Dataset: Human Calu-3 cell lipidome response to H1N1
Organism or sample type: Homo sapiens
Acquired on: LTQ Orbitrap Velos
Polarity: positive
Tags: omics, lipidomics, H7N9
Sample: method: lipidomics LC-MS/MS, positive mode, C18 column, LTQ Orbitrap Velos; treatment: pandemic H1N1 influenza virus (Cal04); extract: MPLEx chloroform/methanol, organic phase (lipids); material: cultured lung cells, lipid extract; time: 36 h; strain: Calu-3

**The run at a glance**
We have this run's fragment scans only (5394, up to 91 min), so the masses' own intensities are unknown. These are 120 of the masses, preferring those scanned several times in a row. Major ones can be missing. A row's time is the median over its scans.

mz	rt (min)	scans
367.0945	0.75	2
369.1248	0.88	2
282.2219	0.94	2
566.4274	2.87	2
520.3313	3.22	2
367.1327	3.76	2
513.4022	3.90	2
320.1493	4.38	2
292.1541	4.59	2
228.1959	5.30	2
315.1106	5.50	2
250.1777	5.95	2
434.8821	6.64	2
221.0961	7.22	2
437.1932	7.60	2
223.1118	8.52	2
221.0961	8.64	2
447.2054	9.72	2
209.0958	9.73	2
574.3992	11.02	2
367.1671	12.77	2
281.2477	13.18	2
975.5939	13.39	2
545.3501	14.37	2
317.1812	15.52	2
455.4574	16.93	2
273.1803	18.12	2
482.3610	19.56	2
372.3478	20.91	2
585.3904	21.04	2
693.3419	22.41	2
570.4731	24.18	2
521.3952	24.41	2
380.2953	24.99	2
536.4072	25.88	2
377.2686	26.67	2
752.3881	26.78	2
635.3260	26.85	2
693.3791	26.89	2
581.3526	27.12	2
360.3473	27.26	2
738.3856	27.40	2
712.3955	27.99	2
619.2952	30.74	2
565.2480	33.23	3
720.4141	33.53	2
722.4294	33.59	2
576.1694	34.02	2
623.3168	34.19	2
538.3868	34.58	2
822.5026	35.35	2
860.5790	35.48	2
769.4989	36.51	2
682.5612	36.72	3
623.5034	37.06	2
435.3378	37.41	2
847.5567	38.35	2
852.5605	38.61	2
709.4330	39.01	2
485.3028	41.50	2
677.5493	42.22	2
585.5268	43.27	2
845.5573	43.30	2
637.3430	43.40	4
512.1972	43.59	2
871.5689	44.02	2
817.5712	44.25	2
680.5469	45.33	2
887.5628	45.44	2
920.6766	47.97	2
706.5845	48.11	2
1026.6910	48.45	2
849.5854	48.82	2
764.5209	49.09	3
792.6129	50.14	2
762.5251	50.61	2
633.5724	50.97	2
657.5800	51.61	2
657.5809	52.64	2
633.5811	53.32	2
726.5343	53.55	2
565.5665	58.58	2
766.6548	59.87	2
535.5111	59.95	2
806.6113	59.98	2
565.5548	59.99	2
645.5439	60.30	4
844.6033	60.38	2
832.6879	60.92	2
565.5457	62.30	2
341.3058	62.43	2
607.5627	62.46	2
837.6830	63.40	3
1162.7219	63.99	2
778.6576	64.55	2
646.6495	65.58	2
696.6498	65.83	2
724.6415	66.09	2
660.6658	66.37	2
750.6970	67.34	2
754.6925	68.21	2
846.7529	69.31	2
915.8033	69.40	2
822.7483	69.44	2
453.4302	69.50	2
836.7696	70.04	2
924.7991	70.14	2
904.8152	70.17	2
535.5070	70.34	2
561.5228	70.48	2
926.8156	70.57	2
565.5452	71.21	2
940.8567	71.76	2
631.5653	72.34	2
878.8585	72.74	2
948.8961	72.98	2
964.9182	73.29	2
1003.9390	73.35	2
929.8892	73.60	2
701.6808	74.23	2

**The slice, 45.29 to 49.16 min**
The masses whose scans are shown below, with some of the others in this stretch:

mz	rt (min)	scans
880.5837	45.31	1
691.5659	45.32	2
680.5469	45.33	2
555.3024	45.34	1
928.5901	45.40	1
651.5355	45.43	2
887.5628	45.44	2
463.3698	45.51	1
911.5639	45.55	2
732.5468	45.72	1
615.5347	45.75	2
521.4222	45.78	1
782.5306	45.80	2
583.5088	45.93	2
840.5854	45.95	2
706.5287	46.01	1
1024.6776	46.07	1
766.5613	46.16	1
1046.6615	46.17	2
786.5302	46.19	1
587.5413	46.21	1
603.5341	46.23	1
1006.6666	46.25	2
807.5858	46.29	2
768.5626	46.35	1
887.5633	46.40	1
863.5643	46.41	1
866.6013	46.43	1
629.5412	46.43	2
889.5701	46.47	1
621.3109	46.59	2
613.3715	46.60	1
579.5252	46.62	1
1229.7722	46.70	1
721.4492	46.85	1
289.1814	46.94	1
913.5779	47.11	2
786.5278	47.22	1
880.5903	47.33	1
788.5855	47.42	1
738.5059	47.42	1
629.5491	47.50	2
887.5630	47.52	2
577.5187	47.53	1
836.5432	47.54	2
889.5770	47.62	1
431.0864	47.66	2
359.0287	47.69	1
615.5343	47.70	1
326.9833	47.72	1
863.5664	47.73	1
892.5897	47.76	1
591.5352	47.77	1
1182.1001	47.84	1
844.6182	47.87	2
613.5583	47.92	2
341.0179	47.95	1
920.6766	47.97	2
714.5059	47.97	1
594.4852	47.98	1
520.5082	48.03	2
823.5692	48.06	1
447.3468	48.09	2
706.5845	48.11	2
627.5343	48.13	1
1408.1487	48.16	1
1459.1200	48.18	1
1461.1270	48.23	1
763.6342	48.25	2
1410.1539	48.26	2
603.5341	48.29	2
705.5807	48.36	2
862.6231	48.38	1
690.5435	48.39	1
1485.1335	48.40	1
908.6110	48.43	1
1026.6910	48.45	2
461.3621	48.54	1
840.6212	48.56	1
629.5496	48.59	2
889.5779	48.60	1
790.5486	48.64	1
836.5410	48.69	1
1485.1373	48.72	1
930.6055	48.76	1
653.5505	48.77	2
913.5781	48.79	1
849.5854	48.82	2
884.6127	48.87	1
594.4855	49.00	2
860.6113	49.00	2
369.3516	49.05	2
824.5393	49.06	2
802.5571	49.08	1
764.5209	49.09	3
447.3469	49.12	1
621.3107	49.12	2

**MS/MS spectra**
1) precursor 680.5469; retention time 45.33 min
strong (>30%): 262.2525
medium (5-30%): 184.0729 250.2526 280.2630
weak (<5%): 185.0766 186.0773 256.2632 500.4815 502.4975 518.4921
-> Likely formula C40H75NO8 ([M+H-H2O]+, ion C40H74NO7+). Class: Sphingolipids.

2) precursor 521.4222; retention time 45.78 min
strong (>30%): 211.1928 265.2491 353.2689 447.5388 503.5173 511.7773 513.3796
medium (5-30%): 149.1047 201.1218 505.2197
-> Unknown.

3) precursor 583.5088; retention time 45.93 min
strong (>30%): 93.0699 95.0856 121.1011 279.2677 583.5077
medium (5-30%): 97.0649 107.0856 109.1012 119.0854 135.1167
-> Best ion formula, uncertain: C39H67O3+.

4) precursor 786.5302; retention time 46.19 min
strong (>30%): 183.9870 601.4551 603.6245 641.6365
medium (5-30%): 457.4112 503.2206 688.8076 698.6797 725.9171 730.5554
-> Best ion formula, uncertain: C42H77NO10P+. A better scan would help confirm this.

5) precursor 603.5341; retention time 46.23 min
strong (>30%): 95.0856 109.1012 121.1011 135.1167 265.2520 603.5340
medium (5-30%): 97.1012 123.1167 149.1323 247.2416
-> Likely formula C39H72O5 ([M+H-H2O]+, ion C39H71O4+). Class: Glycerolipids.

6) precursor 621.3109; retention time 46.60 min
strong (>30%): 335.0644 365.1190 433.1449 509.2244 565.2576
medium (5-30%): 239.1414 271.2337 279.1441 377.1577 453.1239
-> The ion is C33H51O7P2+. A better scan would help confirm this.

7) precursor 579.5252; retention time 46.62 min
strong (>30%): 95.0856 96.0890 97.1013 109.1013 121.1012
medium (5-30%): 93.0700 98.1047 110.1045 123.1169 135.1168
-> Low-mass fragments fit 135.1168 C10H15+, 121.1012 C9H13+, 109.1013 C8H13+, 97.1013 C7H13+, 95.0856 C7H11+. Tentative formulas, best first: C39H67N2O+ 0.10.

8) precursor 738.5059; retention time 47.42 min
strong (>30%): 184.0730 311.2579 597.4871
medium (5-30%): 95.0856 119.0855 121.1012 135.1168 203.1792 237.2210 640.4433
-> The ion is C41H73NO8P+. Class: Glycerophospholipids.

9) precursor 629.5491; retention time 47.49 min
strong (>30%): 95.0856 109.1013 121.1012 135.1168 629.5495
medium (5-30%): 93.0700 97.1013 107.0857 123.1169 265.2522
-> Best ion formula, uncertain: C41H73O4+.

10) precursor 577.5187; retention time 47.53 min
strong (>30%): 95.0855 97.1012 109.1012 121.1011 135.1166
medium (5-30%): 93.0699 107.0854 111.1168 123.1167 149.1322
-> The ion is C37H69O4+. Class: Glycerolipids.

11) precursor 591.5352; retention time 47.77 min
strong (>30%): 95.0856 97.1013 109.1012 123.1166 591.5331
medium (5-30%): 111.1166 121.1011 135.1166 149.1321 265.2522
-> Likely formula C38H72O5 ([M+H-H2O]+, ion C38H71O4+). Class: Glycerolipids.

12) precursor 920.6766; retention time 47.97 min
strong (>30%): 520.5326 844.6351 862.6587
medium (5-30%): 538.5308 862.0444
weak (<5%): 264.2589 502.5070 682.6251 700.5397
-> Likely formula C48H90N2O13 ([M+NH4]+, ion C48H94N3O13+). A better scan would help confirm this.

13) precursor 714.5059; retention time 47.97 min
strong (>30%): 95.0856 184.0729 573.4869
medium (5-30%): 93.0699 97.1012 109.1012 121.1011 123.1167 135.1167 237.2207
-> The ion is C39H73NO8P+.

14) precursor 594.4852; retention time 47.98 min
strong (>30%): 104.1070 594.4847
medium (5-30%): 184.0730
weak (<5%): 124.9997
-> The ion is C32H69NO6P+. Class: Glycerophospholipids.

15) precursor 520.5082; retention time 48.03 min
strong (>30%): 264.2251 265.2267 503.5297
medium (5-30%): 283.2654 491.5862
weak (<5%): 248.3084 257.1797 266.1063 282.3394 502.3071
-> The ion is C34H66NO2+. A better scan would help confirm this. Much of the strong signal is not assigned to this ion.

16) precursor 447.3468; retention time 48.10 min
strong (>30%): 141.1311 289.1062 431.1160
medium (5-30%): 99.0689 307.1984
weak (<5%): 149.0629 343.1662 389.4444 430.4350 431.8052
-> Best ion formula, uncertain: C28H47O4+. A better scan would help confirm this. Much of the strong signal is not assigned to this ion.

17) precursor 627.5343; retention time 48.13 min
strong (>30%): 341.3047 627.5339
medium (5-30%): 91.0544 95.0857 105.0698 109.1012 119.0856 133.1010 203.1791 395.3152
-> Best ion formula, uncertain: C41H71O4+.

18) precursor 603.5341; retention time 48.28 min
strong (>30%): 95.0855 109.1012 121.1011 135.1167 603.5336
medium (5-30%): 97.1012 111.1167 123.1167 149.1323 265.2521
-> Likely formula C39H72O5 ([M+H-H2O]+, ion C39H71O4+). Class: Glycerolipids.

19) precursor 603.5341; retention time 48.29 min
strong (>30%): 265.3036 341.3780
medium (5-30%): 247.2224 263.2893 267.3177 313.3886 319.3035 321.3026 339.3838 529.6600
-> Best ion formula, uncertain: C39H71O4+.

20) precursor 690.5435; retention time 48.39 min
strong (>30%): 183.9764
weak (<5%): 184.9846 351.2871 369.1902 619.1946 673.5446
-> Best ion formula, uncertain: C38H77NO7P+.

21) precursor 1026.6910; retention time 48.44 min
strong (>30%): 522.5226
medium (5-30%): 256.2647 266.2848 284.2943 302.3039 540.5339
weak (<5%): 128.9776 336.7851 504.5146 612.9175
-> Best ion formula, uncertain: C52H100NO18+. Much of the strong signal is not assigned to this ion.

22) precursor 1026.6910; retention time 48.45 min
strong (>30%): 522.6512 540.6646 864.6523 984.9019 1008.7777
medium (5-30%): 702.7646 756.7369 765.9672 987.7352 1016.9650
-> Best ion formula, uncertain: C52H100NO18+. A better scan would help confirm this. Much of the strong signal is not assigned to this ion.

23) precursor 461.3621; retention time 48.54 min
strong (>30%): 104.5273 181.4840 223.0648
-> Best ion formula, uncertain: C29H49O4+. A better scan would help confirm this.

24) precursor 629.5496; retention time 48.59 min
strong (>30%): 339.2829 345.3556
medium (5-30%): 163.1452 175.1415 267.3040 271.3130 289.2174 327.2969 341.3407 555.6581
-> Best ion formula, uncertain: C41H73O4+.

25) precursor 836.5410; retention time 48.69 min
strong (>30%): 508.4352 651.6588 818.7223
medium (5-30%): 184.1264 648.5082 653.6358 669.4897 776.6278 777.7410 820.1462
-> Best ion formula, uncertain: C46H79NO10P+. A better scan would help confirm this. Much of the strong signal is not assigned to this ion.

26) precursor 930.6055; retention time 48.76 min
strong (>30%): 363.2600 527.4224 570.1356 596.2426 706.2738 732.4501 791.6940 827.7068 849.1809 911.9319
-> Best ion formula, uncertain: C49H89NO13P+. This ion alone may not settle the call.

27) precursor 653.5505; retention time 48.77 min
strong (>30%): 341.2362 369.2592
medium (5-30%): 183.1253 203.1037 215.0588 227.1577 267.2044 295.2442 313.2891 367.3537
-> The ion is C43H73O4+. A better scan would help confirm this. Much of the strong signal is not assigned to this ion.

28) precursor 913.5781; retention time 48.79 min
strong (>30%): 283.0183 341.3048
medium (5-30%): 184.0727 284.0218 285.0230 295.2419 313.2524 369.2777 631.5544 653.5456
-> Best ion formula, uncertain: C49H86O13P+.

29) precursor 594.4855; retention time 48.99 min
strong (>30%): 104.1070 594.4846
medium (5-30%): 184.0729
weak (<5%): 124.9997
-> The ion is C32H69NO6P+. Class: Glycerophospholipids.

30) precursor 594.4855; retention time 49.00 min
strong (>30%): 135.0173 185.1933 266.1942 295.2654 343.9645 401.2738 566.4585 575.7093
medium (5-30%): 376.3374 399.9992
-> The ion is C32H69NO6P+. A better scan would help confirm this.

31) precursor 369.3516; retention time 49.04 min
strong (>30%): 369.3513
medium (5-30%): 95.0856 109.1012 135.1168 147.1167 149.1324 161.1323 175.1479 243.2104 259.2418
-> The ion is C27H45+. Class: Steroids and steroid derivatives.

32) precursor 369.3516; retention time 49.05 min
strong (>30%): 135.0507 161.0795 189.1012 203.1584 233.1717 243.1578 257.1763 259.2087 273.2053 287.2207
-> The ion is C27H45+. A better scan would help confirm this. Much of the strong signal is not assigned to this ion.

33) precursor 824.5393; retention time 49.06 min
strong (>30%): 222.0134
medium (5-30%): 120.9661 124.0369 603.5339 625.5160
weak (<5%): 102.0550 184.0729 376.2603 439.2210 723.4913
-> Likely formula C43H80NO10P ([M+Na]+, ion C43H80NNaO10P+). Class: Glycerophospholipids.
Ranked candidates for C43H80NO10P [M+Na]+:
- CCCCCCCCC=CCCCCCCCC(=O)OCC(COP(=O)(O)OCC(N)C(=O)OC)OC(=O)CCCCCCCC=CCCCCCCCC, p=0.25
- CCCCCCCCC=CCCCCCCCC(=O)OCC(COP(=O)(O)OCCNCC(=O)O)OC(=O)CCCCCCCC=CCCCCCCCC (in silico), p=0.05
- something else, p=0.70

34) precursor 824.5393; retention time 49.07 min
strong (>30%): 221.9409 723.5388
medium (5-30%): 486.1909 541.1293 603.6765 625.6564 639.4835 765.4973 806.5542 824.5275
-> Likely formula C43H80NO10P ([M+Na]+, ion C43H80NNaO10P+). Class: Glycerophospholipids. A better scan would help confirm this.
Ranked candidates for C43H80NO10P [M+Na]+:
- CCCCCCCCC=CCCCCCCCC(=O)OCC(COP(=O)(O)OCC(N)C(=O)OC)OC(=O)CCCCCCCC=CCCCCCCCC, p=0.21
- CCCCCCCCC=CCCCCCCCC(=O)OCC(COP(=O)(O)OCCNCC(=O)O)OC(=O)CCCCCCCC=CCCCCCCCC (in silico), p=0.04
- something else, p=0.75

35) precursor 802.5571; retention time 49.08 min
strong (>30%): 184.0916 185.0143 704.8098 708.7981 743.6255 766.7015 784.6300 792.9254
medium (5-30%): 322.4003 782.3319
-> Comes out with scan 33, and the two masses fit one molecule, C43H80NO10P, as [M+Na]+ there and [M+H]+ here. That would make the ion C43H81NO10P+.

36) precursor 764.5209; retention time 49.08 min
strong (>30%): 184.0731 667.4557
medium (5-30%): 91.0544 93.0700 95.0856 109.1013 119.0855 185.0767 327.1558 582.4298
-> The ion is C43H75NO8P+. Class: Glycerophospholipids.

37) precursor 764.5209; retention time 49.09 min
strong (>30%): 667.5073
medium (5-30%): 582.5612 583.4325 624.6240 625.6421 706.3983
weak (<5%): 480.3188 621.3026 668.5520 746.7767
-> Tentatively the lipid PE 38:6 (C43H74NO8P, [M+H]+).

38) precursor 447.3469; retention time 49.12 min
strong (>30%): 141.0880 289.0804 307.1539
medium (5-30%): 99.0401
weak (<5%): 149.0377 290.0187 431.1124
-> Best ion formula, uncertain: C28H47O4+. A better scan would help confirm this. Much of the strong signal is not assigned to this ion.

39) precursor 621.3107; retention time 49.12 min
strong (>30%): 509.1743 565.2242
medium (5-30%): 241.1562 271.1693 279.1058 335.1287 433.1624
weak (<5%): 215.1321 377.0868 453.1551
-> The ion is C33H51O7P2+. A better scan would help confirm this. Much of the strong signal is not assigned to this ion.

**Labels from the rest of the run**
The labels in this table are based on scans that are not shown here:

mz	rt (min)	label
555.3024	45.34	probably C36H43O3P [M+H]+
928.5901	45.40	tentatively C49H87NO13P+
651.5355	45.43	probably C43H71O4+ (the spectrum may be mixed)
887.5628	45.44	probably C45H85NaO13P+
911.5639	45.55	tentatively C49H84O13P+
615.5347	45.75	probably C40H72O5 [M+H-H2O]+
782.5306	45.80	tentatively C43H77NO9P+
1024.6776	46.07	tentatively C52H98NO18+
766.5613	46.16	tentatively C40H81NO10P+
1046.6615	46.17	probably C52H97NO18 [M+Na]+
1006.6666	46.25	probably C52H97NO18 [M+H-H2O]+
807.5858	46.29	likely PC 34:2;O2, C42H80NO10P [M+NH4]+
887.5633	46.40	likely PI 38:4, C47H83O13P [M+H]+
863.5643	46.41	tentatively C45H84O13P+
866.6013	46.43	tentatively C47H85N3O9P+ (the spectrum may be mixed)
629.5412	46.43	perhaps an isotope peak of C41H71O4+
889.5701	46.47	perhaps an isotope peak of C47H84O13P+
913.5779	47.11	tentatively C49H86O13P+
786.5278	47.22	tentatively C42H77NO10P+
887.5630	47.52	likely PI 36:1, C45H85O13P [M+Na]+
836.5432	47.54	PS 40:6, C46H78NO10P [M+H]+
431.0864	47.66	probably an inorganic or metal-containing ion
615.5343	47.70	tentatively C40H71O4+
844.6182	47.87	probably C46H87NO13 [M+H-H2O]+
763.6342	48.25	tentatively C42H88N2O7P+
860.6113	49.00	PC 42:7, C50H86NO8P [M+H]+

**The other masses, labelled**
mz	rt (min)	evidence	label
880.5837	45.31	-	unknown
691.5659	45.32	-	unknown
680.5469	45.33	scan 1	probably C40H75NO8 [M+H-H2O]+
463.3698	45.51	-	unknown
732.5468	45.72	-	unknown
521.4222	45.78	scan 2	unknown
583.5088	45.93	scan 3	tentatively C39H67O3+
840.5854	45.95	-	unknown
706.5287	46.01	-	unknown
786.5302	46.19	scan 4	tentatively C42H77NO10P+
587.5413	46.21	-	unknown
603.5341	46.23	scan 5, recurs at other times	probably C39H72O5 [M+H-H2O]+ (perhaps background, or a peak's tail)
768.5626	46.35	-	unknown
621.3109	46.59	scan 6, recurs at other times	probably C33H51O7P2+ (perhaps background, or a peak's tail)
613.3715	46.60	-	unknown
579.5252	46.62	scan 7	unknown
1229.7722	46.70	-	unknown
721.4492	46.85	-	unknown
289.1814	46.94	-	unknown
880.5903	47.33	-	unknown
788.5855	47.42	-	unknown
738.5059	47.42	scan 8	C41H73NO8P+
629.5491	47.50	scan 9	tentatively C41H73O4+
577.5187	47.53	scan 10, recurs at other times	C37H69O4+ (perhaps background, or a peak's tail)
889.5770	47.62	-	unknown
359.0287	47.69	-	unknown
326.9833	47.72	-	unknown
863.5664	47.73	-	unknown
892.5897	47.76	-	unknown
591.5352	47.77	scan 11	probably C38H72O5 [M+H-H2O]+
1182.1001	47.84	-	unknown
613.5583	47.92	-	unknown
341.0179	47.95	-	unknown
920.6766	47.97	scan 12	probably C48H90N2O13 [M+NH4]+
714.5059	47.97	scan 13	C39H73NO8P+
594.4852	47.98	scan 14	C32H69NO6P+
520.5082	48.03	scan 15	probably C34H66NO2+ (the spectrum may be mixed)
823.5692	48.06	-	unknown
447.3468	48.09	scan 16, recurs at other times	tentatively C28H47O4+ (the spectrum may be mixed) (perhaps background, or a peak's tail)
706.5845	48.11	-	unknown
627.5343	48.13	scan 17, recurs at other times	tentatively C41H71O4+ (perhaps background, or a peak's tail)
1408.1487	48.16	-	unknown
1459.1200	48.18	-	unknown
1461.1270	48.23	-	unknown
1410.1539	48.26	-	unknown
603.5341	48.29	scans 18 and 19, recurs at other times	probably C39H72O5 [M+H-H2O]+ (perhaps background, or a peak's tail)
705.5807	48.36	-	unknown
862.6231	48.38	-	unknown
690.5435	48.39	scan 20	tentatively C38H77NO7P+
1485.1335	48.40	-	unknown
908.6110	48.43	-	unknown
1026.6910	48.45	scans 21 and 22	tentatively C52H100NO18+ (the spectrum may be mixed)
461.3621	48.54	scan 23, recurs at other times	tentatively C29H49O4+ (perhaps background, or a peak's tail)
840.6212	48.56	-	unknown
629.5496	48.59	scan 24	tentatively C41H73O4+
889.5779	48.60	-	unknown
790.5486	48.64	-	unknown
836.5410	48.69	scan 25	tentatively C46H79NO10P+ (the spectrum may be mixed)
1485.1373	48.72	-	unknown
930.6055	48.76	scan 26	tentatively C49H89NO13P+
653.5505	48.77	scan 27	probably C43H73O4+ (the spectrum may be mixed)
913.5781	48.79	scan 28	tentatively C49H86O13P+
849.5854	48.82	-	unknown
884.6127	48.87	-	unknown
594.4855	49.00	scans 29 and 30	C32H69NO6P+
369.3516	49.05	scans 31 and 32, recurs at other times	C27H45+ (perhaps background, or a peak's tail)
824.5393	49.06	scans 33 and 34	probably C43H80NO10P [M+Na]+
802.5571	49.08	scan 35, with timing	probably [M+H]+ of the molecule that gives 824.5393 (C43H80NO10P)
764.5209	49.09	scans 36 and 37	tentatively PE 38:6, C43H74NO8P [M+H]+
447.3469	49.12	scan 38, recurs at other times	tentatively C28H47O4+ (the spectrum may be mixed) (perhaps background, or a peak's tail)
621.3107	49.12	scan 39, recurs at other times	probably C33H51O7P2+ (the spectrum may be mixed) (perhaps background, or a peak's tail)

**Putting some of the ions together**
- At 49.06 min, 2 masses probably come from one molecule, C43H80NO10P: 824.5393 [M+Na]+ and 802.5571 [M+H]+.